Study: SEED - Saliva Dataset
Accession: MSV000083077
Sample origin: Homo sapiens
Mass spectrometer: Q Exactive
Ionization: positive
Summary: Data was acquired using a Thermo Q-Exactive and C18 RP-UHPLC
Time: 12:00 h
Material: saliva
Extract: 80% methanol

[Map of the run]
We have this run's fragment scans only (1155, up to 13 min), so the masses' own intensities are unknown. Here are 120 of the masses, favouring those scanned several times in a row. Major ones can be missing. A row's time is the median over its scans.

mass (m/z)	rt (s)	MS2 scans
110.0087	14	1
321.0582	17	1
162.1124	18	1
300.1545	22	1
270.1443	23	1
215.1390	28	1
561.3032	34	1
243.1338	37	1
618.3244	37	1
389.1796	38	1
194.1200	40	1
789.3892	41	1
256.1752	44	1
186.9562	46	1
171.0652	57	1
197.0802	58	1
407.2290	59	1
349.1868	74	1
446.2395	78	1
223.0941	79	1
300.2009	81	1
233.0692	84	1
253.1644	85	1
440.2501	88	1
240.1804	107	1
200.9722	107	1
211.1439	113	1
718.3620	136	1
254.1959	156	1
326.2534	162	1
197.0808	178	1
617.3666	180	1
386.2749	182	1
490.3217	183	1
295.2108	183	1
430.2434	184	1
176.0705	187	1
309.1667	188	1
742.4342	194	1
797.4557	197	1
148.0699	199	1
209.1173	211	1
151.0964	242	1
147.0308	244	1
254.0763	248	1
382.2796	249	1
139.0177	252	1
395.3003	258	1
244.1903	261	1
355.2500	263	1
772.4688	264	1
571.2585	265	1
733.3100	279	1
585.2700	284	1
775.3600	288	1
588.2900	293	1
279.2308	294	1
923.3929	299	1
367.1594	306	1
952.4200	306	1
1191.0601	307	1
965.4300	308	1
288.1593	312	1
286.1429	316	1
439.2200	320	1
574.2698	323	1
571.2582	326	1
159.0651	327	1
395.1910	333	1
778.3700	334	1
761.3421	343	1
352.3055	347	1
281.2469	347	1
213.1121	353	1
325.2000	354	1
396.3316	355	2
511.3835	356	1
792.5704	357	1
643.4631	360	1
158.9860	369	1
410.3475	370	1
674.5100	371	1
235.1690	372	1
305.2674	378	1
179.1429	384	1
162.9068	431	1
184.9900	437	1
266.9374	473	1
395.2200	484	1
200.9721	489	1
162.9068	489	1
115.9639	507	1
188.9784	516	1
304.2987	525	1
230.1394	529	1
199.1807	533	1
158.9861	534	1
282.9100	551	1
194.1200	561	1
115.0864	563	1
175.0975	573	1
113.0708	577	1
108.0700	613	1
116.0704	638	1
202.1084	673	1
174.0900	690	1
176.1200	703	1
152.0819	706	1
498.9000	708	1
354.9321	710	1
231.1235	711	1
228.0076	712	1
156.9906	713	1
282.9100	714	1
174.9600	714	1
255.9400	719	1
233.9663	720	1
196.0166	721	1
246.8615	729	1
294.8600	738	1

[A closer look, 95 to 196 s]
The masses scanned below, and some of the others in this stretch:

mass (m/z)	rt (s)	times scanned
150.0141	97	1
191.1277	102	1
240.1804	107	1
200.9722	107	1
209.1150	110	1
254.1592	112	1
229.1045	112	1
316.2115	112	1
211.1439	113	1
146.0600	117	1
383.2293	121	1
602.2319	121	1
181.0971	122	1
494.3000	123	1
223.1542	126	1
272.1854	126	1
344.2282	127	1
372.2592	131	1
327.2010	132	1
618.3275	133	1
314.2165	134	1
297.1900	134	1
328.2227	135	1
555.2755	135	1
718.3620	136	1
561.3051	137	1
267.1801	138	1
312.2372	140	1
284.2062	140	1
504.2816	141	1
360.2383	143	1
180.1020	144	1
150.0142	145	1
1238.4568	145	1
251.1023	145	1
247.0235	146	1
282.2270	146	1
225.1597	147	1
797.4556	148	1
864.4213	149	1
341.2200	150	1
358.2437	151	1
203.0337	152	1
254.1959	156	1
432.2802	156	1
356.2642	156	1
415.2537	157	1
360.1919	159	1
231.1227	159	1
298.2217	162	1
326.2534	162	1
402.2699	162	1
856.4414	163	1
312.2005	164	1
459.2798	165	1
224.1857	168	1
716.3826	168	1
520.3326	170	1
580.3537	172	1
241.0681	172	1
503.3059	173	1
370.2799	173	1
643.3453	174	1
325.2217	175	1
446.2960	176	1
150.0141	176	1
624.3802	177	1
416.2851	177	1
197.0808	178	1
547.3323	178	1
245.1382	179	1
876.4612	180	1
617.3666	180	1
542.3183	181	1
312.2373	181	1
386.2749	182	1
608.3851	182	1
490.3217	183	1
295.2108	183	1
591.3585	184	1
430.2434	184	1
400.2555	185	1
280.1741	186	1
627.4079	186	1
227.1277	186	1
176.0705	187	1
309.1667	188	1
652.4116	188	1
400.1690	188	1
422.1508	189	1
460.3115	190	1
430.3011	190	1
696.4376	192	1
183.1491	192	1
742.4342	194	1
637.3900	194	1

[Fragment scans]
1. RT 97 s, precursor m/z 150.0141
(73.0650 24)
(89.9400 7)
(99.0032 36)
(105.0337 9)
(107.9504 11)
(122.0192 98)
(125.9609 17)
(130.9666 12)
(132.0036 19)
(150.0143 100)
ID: Losses from the precursor: H2O to 132.0036, CO to 122.0192.

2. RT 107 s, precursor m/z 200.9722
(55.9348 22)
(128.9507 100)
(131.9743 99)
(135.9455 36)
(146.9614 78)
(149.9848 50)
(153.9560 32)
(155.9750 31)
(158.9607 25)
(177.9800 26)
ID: Reads as iron adduct ion (FeC5H7NO4+). (p = 0.97)

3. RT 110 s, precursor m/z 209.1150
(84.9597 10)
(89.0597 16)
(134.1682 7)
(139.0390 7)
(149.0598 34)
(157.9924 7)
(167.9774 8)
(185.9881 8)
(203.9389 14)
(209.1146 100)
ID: Fragments with one fitting formula: 89.0597 C4H9O2+. Commonly read as 89.0597 (polyethylene glycol unit), though other structures fit.

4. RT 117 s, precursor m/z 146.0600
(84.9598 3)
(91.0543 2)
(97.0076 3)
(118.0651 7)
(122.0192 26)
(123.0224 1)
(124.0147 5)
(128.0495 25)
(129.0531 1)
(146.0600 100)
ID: The ion is C9H8NO+.

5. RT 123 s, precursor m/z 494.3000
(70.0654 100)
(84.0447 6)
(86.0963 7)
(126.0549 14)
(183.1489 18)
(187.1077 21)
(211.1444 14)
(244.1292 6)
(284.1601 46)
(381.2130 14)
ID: Tentative formulas, best first: C29H40N3O4+ 0.13. Fragments with one fitting formula: 126.0549 C6H8NO2+, 86.0963 C5H12N+, 84.0447 C4H6NO+, 70.0654 C4H8N+. Commonly read as 70.0654 (proline immonium), though other structures fit.

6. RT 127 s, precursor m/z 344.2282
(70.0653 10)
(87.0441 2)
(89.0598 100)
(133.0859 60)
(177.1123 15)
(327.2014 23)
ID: C14H30O8, seen as [M+NH4]+; assigned to heptaethylene glycol, OCCOCCOCCOCCOCCOCCOCCO. (p = 0.96). Class: Organooxygen compounds.
Candidates for C14H30O8 [M+NH4]+, with the chance of each:
96% heptaethylene glycol, OCCOCCOCCOCCOCCOCCOCCO
4% none of these
Peak formulas, by exact mass:
327.2014: C14H31O8+ (loss of NH3)
177.1123: C8H17O4+
133.0859: C6H13O3+
89.0598: C4H9O2+

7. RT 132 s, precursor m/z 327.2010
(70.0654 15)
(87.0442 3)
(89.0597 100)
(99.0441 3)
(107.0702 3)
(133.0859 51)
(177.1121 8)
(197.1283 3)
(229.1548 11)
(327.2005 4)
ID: Appears at about the same time as scan 6, and together they fit one molecule, C14H30O8, as [M+NH4]+ there and [M+H]+ here. Without that clue: Fragments with one fitting formula: 133.0859 C6H13O3+, 89.0597 C4H9O2+, 70.0654 C4H8N+. Commonly read as 133.0859 (polyethylene glycol unit), 89.0597 (polyethylene glycol unit), though other structures fit.

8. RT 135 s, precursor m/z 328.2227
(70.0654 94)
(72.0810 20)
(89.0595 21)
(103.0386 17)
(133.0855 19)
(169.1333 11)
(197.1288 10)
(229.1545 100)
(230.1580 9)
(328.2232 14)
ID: [M+H]+ of C16H29N3O4; a weak lead is Diprotin B, CC(C)CC(NC(=O)C1CCCN1C(=O)C(N)C(C)C)C(=O)O or something close to it. (p = 0.52). Class: Carboxylic acids and derivatives.
Candidates for C16H29N3O4 [M+H]+, with the chance of each:
30% Diprotin B, CC(C)CC(NC(=O)C1CCCN1C(=O)C(N)C(C)C)C(=O)O
11% CCC(C)C(NC(=O)C1CCCN1C(=O)C(N)C(C)C)C(=O)O
59% none of these
Peak formulas, by exact mass:
328.2232: C16H30N3O4+ (precursor)
229.1545: C11H21N2O3+ (loss of C5H9NO)
197.1288: C10H17N2O2+
169.1333: C9H17N2O+
103.0386: C4H7O3+
72.0810: C4H10N+
70.0654: C4H8N+

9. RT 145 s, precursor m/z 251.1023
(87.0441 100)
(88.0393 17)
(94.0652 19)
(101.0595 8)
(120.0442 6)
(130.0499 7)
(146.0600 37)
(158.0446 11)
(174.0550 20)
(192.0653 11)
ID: [M+H]+ of C12H14N2O4; a weak lead is 2-acetamido-4-(2-aminophenyl)-4-oxobutanoic acid, CC(=O)NC(CC(=O)c1ccccc1N)C(=O)O or something close to it. (p = 0.64).
Candidates for C12H14N2O4 [M+H]+, with the chance of each:
47% 2-acetamido-4-(2-aminophenyl)-4-oxobutanoic acid, CC(=O)NC(CC(=O)c1ccccc1N)C(=O)O
6% 3-acetamido-4-anilino-4-oxobutanoic acid, CC(=O)NC(CC(=O)O)C(=O)Nc1ccccc1
4% 2-acetamido-4-anilino-4-oxobutanoic acid, CC(=O)NC(CC(=O)Nc1ccccc1)C(=O)O
43% none of these
Peak formulas, by exact mass:
192.0653: C10H10NO3+ (loss of C2H5NO)
174.0550: C10H8NO2+ (loss of C2H7NO2)
158.0446: C6H8NO4+ (loss of C6H7N)
146.0600: C9H8NO+
130.0499: C5H8NO3+
120.0442: C7H6NO+
101.0595: C5H9O2+
94.0652: C6H8N+
88.0393: C3H6NO2+
87.0441: C4H7O2+

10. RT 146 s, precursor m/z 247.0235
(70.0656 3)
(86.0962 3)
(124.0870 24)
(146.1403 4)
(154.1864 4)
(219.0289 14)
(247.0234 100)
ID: Losses from the precursor: CO to 219.0289. Fragments with one fitting formula: 70.0656 C4H8N+.

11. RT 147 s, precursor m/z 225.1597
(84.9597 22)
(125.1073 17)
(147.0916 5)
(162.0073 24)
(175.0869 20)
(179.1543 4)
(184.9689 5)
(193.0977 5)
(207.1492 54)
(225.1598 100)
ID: Ion C12H21N2O2+, likely [M+H]+ of C12H20N2O2; structure open. (p = 0.71).
Peak formulas, by exact mass:
225.1598: C12H21N2O2+ (precursor)
207.1492: C12H19N2O+ (loss of H2O)
179.1543: C11H19N2+ (loss of CH2O2)
147.0916: C9H11N2+
125.1073: C7H13N2+

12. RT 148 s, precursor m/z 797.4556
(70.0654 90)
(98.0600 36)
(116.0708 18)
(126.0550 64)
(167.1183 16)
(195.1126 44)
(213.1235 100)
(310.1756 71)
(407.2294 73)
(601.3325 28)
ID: Ion C40H61N8O9+, likely [M+H]+ of C40H60N8O9; structure open. (p = 0.83). Class: Carboxylic acids and derivatives.
Peak formulas, by exact mass:
310.1756: C15H24N3O4+
213.1235: C10H17N2O3+
195.1126: C10H15N2O2+
167.1183: C9H15N2O+
126.0550: C6H8NO2+
116.0708: C5H10NO2+
98.0600: C5H8NO+
70.0654: C4H8N+

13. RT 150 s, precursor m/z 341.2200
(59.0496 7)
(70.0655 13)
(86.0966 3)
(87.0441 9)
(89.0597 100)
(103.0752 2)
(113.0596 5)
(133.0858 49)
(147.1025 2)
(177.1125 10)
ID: Fragments with one fitting formula: 133.0858 C6H13O3+, 113.0596 C6H9O2+, 89.0597 C4H9O2+, 87.0441 C4H7O2+, 70.0655 C4H8N+, 59.0496 C3H7O+. Commonly read as 133.0858 (polyethylene glycol unit), 89.0597 (polyethylene glycol unit), though other structures fit.

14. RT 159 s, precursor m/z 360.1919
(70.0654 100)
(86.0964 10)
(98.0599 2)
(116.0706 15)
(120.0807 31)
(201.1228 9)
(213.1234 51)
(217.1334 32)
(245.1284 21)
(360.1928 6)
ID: [M+H]+ of C19H25N3O4; probably Phe-Pro-Pro, NC(Cc1ccccc1)C(=O)N1CCCC1C(=O)N1CCCC1C(=O)O or a near isomer. (p = 0.74). Class: Polypeptides.
Peak formulas, by exact mass:
360.1928: C19H26N3O4+ (precursor)
245.1284: C14H17N2O2+
217.1334: C13H17N2O+
213.1234: C10H17N2O3+
201.1228: C9H17N2O3+
120.0807: C8H10N+
116.0706: C5H10NO2+
86.0964: C5H12N+
70.0654: C4H8N+

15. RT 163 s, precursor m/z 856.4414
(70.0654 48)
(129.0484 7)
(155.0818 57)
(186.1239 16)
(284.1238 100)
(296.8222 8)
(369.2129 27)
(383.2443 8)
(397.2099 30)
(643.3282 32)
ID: Ion C37H62N9O14+, likely [M+H]+ of C37H61N9O14; structure open. (p = 0.81).
Peak formulas, by exact mass:
397.2099: C19H25N8O2+
284.1238: C12H18N3O5+
186.1239: C8H16N3O2+
155.0818: C7H11N2O2+
70.0654: C4H8N+

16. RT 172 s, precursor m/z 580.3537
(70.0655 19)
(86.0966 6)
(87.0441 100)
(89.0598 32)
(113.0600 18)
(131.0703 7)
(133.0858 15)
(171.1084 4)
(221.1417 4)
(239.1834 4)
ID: Fragments with one fitting formula: 133.0858 C6H13O3+, 131.0703 C6H11O3+, 113.0600 C6H9O2+, 89.0598 C4H9O2+, 87.0441 C4H7O2+, 86.0966 C5H12N+, 70.0655 C4H8N+. Commonly read as 89.0598 (polyethylene glycol unit), 70.0655 (proline immonium), though other structures fit.

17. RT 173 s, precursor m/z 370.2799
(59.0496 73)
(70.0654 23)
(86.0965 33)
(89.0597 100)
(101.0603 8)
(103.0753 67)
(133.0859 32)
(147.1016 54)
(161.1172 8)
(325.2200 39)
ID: Tentative composition C17H40NO7+. (p = 0.64).
Peak formulas, by exact mass:
161.1172: C8H17O3+
147.1016: C7H15O3+
133.0859: C6H13O3+
103.0753: C5H11O2+
101.0603: C5H9O2+
89.0597: C4H9O2+
59.0496: C3H7O+

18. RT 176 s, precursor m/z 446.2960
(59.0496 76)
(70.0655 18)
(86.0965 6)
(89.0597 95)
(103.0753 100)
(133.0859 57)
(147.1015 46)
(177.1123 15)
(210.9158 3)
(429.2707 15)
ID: [M+NH4]+ of C19H40O10, probably nonaethylene glycol monomethyl ether, COCCOCCOCCOCCOCCOCCOCCOCCOCCO. (p = 0.74). Class: Organooxygen compounds.
Candidates for C19H40O10 [M+NH4]+, with the chance of each:
74% nonaethylene glycol monomethyl ether, COCCOCCOCCOCCOCCOCCOCCOCCOCCO
26% none of these
Peak formulas, by exact mass:
429.2707: C19H41O10+ (loss of NH3)
177.1123: C8H17O4+
147.1015: C7H15O3+
133.0859: C6H13O3+
103.0753: C5H11O2+
89.0597: C4H9O2+
59.0496: C3H7O+

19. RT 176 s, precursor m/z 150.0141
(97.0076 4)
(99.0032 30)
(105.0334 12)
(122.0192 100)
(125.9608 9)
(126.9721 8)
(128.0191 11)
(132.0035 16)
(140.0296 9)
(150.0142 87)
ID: Reads as magnesium adduct ion (MgC4H7O3Na+). (p = 0.51)

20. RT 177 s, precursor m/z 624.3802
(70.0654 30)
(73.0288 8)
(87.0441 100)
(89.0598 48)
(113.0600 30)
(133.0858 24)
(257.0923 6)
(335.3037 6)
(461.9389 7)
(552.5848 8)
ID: Fragments with one fitting formula: 133.0858 C6H13O3+, 113.0600 C6H9O2+, 89.0598 C4H9O2+, 87.0441 C4H7O2+, 73.0288 C3H5O2+, 70.0654 C4H8N+. Commonly read as 133.0858 (polyethylene glycol unit), 89.0598 (polyethylene glycol unit), 70.0654 (proline immonium), though other structures fit.

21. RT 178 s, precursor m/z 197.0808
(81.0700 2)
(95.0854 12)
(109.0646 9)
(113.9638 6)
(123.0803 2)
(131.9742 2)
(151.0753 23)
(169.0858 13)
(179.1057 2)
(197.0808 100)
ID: [M+H]+ of C10H12O4; a weak lead is Cantharidin, CC12C(=O)OC(=O)C1(C)C1CCC2O1 or something close to it. (p = 0.51).
Candidates for C10H12O4 [M+H]+, with the chance of each:
33% Cantharidin, CC12C(=O)OC(=O)C1(C)C1CCC2O1
8% 1,6-dimethyl-4,10-dioxatricyclo[5.2.1.02,6]decane-3,5-dione, CC12CCC(O1)C1(C)C(=O)OC(=O)C21
6% 3,3,6,6-tetramethylcyclohexane-1,2,4,5-tetrone, CC1(C)C(=O)C(=O)C(C)(C)C(=O)C1=O
4% CC1(C)C2CCC1(C(=O)O)C(=O)C2=O
3% CC12CCC(C(=O)C1=O)C2(C)C(=O)O
46% none of these
Peak formulas, by exact mass:
197.0808: C10H13O4+ (precursor)
169.0858: C9H13O3+ (loss of CO)
151.0753: C9H11O2+ (loss of CH2O2)
123.0803: C8H11O+ (loss of C2H2O3)
109.0646: C7H9O+ (loss of C3H4O3)
95.0854: C7H11+
81.0700: C6H9+

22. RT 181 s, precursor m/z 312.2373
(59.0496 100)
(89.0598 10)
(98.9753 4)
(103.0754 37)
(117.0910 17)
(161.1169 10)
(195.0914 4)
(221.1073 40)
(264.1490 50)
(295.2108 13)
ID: Ion C14H34NO6+, likely [M+NH4]+ of C14H30O6; structure open. (p = 0.88). Class: Organooxygen compounds. This scan alone may not settle the call.
Candidates for C14H30O6 [M+NH4]+, with the chance of each:
10% COCCOCCCOCCCOCCOCCOC (in silico)
3% COCCOCCCOCCOCCCOCCOC (in silico)
3% OCCCOCCCOCCCOCCOCCCO (in silico)
84% none of these
Peak formulas, by exact mass:
295.2108: C14H31O6+ (loss of NH3)
161.1169: C8H17O3+
117.0910: C6H13O2+
103.0754: C5H11O2+
89.0598: C4H9O2+
59.0496: C3H7O+

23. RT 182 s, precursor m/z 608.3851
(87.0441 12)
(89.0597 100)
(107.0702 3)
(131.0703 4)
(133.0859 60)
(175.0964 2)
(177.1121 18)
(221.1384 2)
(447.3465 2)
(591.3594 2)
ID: Formula C26H54O14, ion [M+NH4]+. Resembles HO-PEG13-OH (OCCOCCOCCOCCOCCOCCOCCOCCOCCOCCOCCOCCOCCO) but not peak for peak; possibly an isomer.
Peak formulas, by exact mass:
221.1384: C10H21O5+
177.1121: C8H17O4+
133.0859: C6H13O3+
89.0597: C4H9O2+
87.0441: C4H7O2+

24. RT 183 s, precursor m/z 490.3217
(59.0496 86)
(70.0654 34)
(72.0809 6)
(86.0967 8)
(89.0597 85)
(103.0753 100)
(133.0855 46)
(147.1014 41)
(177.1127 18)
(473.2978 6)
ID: The ion is C21H48NO11+. (p = 1.00). Class: Organooxygen compounds.
Peak formulas, by exact mass:
177.1127: C8H17O4+
147.1014: C7H15O3+
133.0855: C6H13O3+
103.0753: C5H11O2+
89.0597: C4H9O2+
59.0496: C3H7O+

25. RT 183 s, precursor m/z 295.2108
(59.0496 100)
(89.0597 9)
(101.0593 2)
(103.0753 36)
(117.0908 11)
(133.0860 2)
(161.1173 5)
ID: Comes out with scan 22, and together they fit one molecule, C14H30O6, as [M+NH4]+ there and [M+H]+ here. The ion is then C14H31O6+.
Candidates for C14H30O6 [M+H]+, with the chance of each:
8% COCCOCCCOCCCOCCOCCOC (in silico)
6% CC(O)COCC(C)OCCOC(C)COCC(C)O
5% CC(O)COC(C)COCCOCC(C)OCC(C)O
3% OCCCOCCCOCCCOCCOCCCO (in silico)
78% none of these
Peak formulas, by exact mass:
161.1173: C8H17O3+
117.0908: C6H13O2+
103.0753: C5H11O2+
89.0597: C4H9O2+
59.0496: C3H7O+

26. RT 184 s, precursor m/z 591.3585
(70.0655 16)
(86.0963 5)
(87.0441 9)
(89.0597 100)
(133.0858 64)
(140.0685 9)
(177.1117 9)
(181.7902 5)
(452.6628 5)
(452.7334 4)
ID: Elutes with scan 23, and the two masses fit one molecule, C26H54O14, as [M+NH4]+ there and [M+H]+ here. Going by this scan only: Fragments with one fitting formula: 133.0858 C6H13O3+, 89.0597 C4H9O2+, 87.0441 C4H7O2+, 86.0963 C5H12N+, 70.0655 C4H8N+. Commonly read as 133.0858 (polyethylene glycol unit), 89.0597 (polyethylene glycol unit), 70.0655 (proline immonium), though other structures fit.

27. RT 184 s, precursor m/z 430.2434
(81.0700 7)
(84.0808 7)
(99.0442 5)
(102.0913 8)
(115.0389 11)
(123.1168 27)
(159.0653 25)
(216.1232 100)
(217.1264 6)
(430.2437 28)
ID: The ion is C21H36NO8+. (p = 0.99). Class: Carboxylic acids and derivatives.
Peak formulas, by exact mass:
430.2437: C21H36NO8+ (precursor)
216.1232: C10H18NO4+
159.0653: C7H11O4+
123.1168: C9H15+
115.0389: C5H7O3+
102.0913: C5H12NO+
99.0442: C5H7O2+
84.0808: C5H10N+
81.0700: C6H9+

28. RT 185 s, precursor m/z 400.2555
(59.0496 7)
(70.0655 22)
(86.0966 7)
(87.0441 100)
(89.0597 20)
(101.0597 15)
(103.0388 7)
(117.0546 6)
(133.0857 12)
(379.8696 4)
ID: The ion is C17H38NO9+. (p = 0.97).
Peak formulas, by exact mass:
133.0857: C6H13O3+
117.0546: C5H9O3+
103.0388: C4H7O3+
101.0597: C5H9O2+
89.0597: C4H9O2+
87.0441: C4H7O2+
59.0496: C3H7O+

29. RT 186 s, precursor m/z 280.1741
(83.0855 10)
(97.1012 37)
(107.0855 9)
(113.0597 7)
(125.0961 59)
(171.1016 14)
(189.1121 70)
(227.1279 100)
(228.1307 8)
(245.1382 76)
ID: Ion C12H26NO6+, likely [M+NH4]+ of C12H22O6; structure open. (p = 0.99).
Peak formulas, by exact mass:
245.1382: C12H21O5+ (loss of H2O + NH3)
227.1279: C12H19O4+ (loss of 2 H2O + NH3)
189.1121: C9H17O4+ (loss of C3H9NO2)
171.1016: C9H15O3+
125.0961: C8H13O+
113.0597: C6H9O2+
107.0855: C8H11+
97.1012: C7H13+
83.0855: C6H11+

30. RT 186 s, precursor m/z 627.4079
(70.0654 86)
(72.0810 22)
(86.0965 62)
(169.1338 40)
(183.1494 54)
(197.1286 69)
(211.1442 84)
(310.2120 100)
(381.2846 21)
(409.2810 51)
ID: Ion C30H55N6O8+, likely [M+H]+ of C30H54N6O8; structure open. (p = 1.00).
Peak formulas, by exact mass:
310.2120: C16H28N3O3+
211.1442: C11H19N2O2+
197.1286: C10H17N2O2+
183.1494: C10H19N2O+
169.1338: C9H17N2O+
86.0965: C5H12N+
72.0810: C4H10N+
70.0654: C4H8N+

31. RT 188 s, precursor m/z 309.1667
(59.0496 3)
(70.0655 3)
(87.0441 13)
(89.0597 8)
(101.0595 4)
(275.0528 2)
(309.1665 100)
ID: Fragments with one fitting formula: 101.0595 C5H9O2+, 89.0597 C4H9O2+, 87.0441 C4H7O2+, 70.0655 C4H8N+, 59.0496 C3H7O+. Commonly read as 89.0597 (polyethylene glycol unit), 70.0655 (proline immonium), though other structures fit.

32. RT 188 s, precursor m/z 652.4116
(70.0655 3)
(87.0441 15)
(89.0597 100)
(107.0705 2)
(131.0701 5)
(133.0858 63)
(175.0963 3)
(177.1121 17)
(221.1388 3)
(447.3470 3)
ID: C28H58O15, [M+NH4]+: HO-PEG14-OH or an isomer (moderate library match). OCCOCCOCCOCCOCCOCCOCCOCCOCCOCCOCCOCCOCCOCCO.
Peak formulas, by exact mass:
221.1388: C10H21O5+
177.1121: C8H17O4+
175.0963: C8H15O4+
133.0858: C6H13O3+
131.0701: C6H11O3+
89.0597: C4H9O2+
87.0441: C4H7O2+

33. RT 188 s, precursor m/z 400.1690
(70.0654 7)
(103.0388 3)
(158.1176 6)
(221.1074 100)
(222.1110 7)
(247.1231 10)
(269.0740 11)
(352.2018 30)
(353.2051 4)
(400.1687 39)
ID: Neutral formula C21H25N3O3S ([M+H]+); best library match Quetiapine Sulfoxide, SMILES [S+]1([O-])c2ccccc2N=C(N2CCN(CCOCCO)CC2)c2ccccc21.
Peak formulas, by exact mass:
400.1687: C21H26N3O3S+ (precursor)
352.2018: C21H26N3O2+ (loss of OS)
269.0740: C15H13N2OS+
247.1231: C17H15N2+
221.1074: C15H13N2+
158.1176: C8H16NO2+

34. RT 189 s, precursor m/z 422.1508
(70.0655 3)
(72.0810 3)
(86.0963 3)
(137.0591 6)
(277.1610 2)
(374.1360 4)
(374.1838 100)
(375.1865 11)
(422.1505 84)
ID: Comes out with scan 33, and the two masses fit one molecule, C21H25N3O3S, as [M+H]+ there and [M+Na]+ here. C21H25N3O3S, seen as [M+Na]+; assigned to Quetiapine Sulfoxide, [O-][S+]1c2ccccc2N=C(N2CCN(CCOCCO)CC2)c2ccccc21. (p = 0.92). Class: Benzothiazepines. Another ion of the same compound would help confirm this.
Peak formulas, by exact mass:
422.1505: C21H25N3NaO3S+ (precursor)
374.1838: C21H25N3NaO2+ (loss of OS)
137.0591: C8H9O2+

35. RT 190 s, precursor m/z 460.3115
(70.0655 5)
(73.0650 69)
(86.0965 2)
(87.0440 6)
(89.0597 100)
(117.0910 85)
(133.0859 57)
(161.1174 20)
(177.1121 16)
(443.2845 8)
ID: [M+NH4]+ of C20H42O10, probably PEG-10EO, CCOCCOCCOCCOCCOCCOCCOCCOCCOCCO. (p = 0.74).
Candidates for C20H42O10 [M+NH4]+, with the chance of each:
74% PEG-10EO, CCOCCOCCOCCOCCOCCOCCOCCOCCOCCO
26% none of these
Peak formulas, by exact mass:
443.2845: C20H43O10+ (loss of NH3)
177.1121: C8H17O4+
161.1174: C8H17O3+
133.0859: C6H13O3+
117.0910: C6H13O2+
89.0597: C4H9O2+
87.0440: C4H7O2+
73.0650: C4H9O+

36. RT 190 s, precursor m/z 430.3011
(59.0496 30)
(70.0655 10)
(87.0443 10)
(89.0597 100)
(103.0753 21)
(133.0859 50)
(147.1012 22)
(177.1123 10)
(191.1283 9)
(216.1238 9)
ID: Ion C19H44NO9+, likely [M+NH4]+ of C19H40O9; structure open. (p = 0.95). Class: Organooxygen compounds.
Peak formulas, by exact mass:
216.1238: C10H18NO4+
191.1283: C9H19O4+
177.1123: C8H17O4+
147.1012: C7H15O3+
133.0859: C6H13O3+
103.0753: C5H11O2+
89.0597: C4H9O2+
87.0443: C4H7O2+
59.0496: C3H7O+

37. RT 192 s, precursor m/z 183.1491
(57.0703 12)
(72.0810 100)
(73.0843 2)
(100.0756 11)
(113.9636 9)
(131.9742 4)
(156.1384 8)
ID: The ion is C10H19N2O+. (p = 1.00).
Peak formulas, by exact mass:
156.1384: C9H18NO+ (loss of HCN)
100.0756: C5H10NO+ (loss of C5H9N)
72.0810: C4H10N+
57.0703: C4H9+

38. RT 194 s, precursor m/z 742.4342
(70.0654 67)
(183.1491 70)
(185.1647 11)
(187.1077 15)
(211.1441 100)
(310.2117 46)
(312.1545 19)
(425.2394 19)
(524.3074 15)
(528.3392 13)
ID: Ion C34H60N7O11+, likely [M+H]+ of C34H59N7O11; structure open. (p = 1.00). Class: Carboxylic acids and derivatives.
Peak formulas, by exact mass:
312.1545: C14H22N3O5+
310.2117: C16H28N3O3+
211.1441: C11H19N2O2+
187.1077: C8H15N2O3+
185.1647: C10H21N2O+
183.1491: C10H19N2O+
70.0654: C4H8N+

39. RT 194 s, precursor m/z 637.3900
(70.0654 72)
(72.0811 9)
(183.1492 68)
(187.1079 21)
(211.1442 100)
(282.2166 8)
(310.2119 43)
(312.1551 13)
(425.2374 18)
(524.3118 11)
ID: Ion C31H53N6O8+, likely [M+H]+ of C31H52N6O8; structure open. (p = 0.99).
Peak formulas, by exact mass:
524.3118: C30H42N3O5+
312.1551: C14H22N3O5+
310.2119: C16H28N3O3+
282.2166: C15H28N3O2+
211.1442: C11H19N2O2+
187.1079: C8H15N2O3+
183.1492: C10H19N2O+
72.0811: C4H10N+
70.0654: C4H8N+

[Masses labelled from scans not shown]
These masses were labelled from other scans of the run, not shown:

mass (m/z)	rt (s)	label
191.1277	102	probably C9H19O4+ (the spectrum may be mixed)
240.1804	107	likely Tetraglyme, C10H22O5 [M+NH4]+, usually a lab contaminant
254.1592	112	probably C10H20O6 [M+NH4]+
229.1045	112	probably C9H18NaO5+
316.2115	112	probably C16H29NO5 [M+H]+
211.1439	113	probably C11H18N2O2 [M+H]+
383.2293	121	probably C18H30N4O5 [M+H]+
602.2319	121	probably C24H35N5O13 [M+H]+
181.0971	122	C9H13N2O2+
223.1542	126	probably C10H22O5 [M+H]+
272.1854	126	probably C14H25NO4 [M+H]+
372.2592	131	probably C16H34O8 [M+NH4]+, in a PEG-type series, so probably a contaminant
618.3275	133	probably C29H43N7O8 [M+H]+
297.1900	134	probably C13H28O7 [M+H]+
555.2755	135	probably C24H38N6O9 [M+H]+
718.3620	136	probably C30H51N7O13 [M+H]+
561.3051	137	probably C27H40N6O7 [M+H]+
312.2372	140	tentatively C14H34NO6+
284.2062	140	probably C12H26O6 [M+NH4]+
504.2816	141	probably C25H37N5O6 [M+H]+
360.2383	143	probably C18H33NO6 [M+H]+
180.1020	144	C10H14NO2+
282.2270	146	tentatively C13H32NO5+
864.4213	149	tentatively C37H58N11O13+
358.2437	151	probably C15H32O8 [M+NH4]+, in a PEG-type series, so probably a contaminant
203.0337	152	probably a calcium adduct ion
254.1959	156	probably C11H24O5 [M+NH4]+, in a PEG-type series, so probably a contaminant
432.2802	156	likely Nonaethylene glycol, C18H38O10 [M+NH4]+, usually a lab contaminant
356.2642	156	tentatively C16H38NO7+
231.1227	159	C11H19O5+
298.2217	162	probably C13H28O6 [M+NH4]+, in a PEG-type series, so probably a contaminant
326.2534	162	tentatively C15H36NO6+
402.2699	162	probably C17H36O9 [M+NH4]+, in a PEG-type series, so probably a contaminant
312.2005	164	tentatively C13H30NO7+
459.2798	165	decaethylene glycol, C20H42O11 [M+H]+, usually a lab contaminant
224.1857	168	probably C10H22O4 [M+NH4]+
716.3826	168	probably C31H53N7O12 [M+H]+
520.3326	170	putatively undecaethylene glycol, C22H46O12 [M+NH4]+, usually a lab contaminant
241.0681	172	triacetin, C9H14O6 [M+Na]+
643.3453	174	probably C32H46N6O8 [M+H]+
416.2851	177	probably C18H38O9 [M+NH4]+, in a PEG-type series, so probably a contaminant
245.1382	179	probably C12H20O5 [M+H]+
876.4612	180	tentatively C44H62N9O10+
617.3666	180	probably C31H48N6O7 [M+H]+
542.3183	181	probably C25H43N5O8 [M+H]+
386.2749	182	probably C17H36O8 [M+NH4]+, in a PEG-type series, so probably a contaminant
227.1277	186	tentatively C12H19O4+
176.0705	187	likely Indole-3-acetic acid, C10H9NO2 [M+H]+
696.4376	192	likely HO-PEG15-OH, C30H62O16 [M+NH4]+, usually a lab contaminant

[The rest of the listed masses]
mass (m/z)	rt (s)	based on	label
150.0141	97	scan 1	not assigned
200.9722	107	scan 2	probably an iron adduct ion
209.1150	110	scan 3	not assigned
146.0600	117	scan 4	probably C9H8NO+
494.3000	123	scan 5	not assigned
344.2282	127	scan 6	heptaethylene glycol, C14H30O8 [M+NH4]+, usually a lab contaminant
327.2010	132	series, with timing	probably [M+H]+ of the molecule that gives 344.2282 (heptaethylene glycol), usually a lab contaminant
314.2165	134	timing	probably [M+NH4]+ of the molecule that gives 297.1900 (C13H28O7)
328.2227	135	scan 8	tentatively Diprotin B or an isomer, C16H29N3O4 [M+H]+
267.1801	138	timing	probably [M+H]+ of the molecule that gives 284.2062 (C12H26O6)
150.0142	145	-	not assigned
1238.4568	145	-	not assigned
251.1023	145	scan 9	tentatively 2-acetamido-4-(2-aminophenyl)-4-oxobutanoic acid or an isomer, C12H14N2O4 [M+H]+
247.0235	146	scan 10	not assigned
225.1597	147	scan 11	probably C12H20N2O2 [M+H]+
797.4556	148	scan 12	probably C40H60N8O9 [M+H]+
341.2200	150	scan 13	not assigned
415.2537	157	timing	probably [M+H]+ of the molecule that gives 432.2802 (likely Nonaethylene glycol), usually a lab contaminant
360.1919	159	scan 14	likely Phe-Pro-Pro or an isomer, C19H25N3O4 [M+H]+
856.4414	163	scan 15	probably C37H61N9O14 [M+H]+
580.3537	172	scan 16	not assigned
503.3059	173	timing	probably [M+H]+ of the molecule that gives 520.3326 (putatively undecaethylene glycol), usually a lab contaminant
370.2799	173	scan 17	tentatively C17H40NO7+
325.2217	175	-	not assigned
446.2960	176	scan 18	likely nonaethylene glycol monomethyl ether, C19H40O10 [M+NH4]+, usually a lab contaminant
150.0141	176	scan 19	probably a magnesium adduct ion
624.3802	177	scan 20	not assigned
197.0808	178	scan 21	tentatively Cantharidin or an isomer, C10H12O4 [M+H]+
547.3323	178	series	likely a PEG-type polymer or detergent, in a series 44.026 Da apart in neutral mass
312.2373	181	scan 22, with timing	probably [M+NH4]+ of the molecule that gives 295.2108 (C14H30O6)
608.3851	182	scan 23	tentatively HO-PEG13-OH or an isomer, C26H54O14 [M+NH4]+, usually a lab contaminant
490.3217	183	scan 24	C21H48NO11+, in a PEG-type series, so probably a contaminant
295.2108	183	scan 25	probably C14H30O6 [M+H]+
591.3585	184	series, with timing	probably [M+H]+ of the molecule that gives 608.3851 (tentatively HO-PEG13-OH or an isomer), usually a lab contaminant
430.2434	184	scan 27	C21H36NO8+
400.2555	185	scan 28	C17H38NO9+
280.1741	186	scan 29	probably C12H22O6 [M+NH4]+
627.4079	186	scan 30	probably C30H54N6O8 [M+H]+
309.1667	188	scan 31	not assigned
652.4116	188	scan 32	tentatively HO-PEG14-OH or an isomer, C28H58O15 [M+NH4]+, usually a lab contaminant
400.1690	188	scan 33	putatively Quetiapine Sulfoxide, C21H25N3O3S [M+H]+
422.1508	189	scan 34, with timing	probably [M+Na]+ of the molecule that gives 400.1690 (putatively Quetiapine Sulfoxide)
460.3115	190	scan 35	likely PEG-10EO, C20H42O10 [M+NH4]+, usually a lab contaminant
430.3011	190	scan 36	probably C19H40O9 [M+NH4]+, in a PEG-type series, so probably a contaminant
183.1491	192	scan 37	C10H19N2O+
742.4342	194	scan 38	probably C34H59N7O11 [M+H]+
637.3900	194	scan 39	probably C31H52N6O8 [M+H]+

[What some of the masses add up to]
- At 127 s, 2 masses probably come from one molecule, heptaethylene glycol (C14H30O8), usually a lab contaminant: 344.2282 [M+NH4]+ and 327.2010 [M+H]+.
- At 134 s, 2 masses probably come from one molecule, C13H28O7: 297.1900 [M+H]+ and 314.2165 [M+NH4]+.
- At 140 s, 2 masses probably come from one molecule, C12H26O6: 284.2062 [M+NH4]+ and 267.1801 [M+H]+.
- At 156 s, 2 masses probably come from one molecule, likely Nonaethylene glycol (C18H38O10), usually a lab contaminant: 432.2802 [M+NH4]+ and 415.2537 [M+H]+.
- At 170 s, 2 masses probably come from one molecule, putatively undecaethylene glycol (C22H46O12), usually a lab contaminant: 520.3326 [M+NH4]+ and 503.3059 [M+H]+.
- At 182 s, 2 masses probably come from one molecule, tentatively HO-PEG13-OH or an isomer (C26H54O14), usually a lab contaminant: 608.3851 [M+NH4]+ and 591.3585 [M+H]+.
- At 183 s, 2 masses probably come from one molecule, C14H30O6: 295.2108 [M+H]+ and 312.2373 [M+NH4]+.
- At 188 s, 2 masses probably come from one molecule, putatively Quetiapine Sulfoxide (C21H25N3O3S): 400.1690 [M+H]+ and 422.1508 [M+Na]+.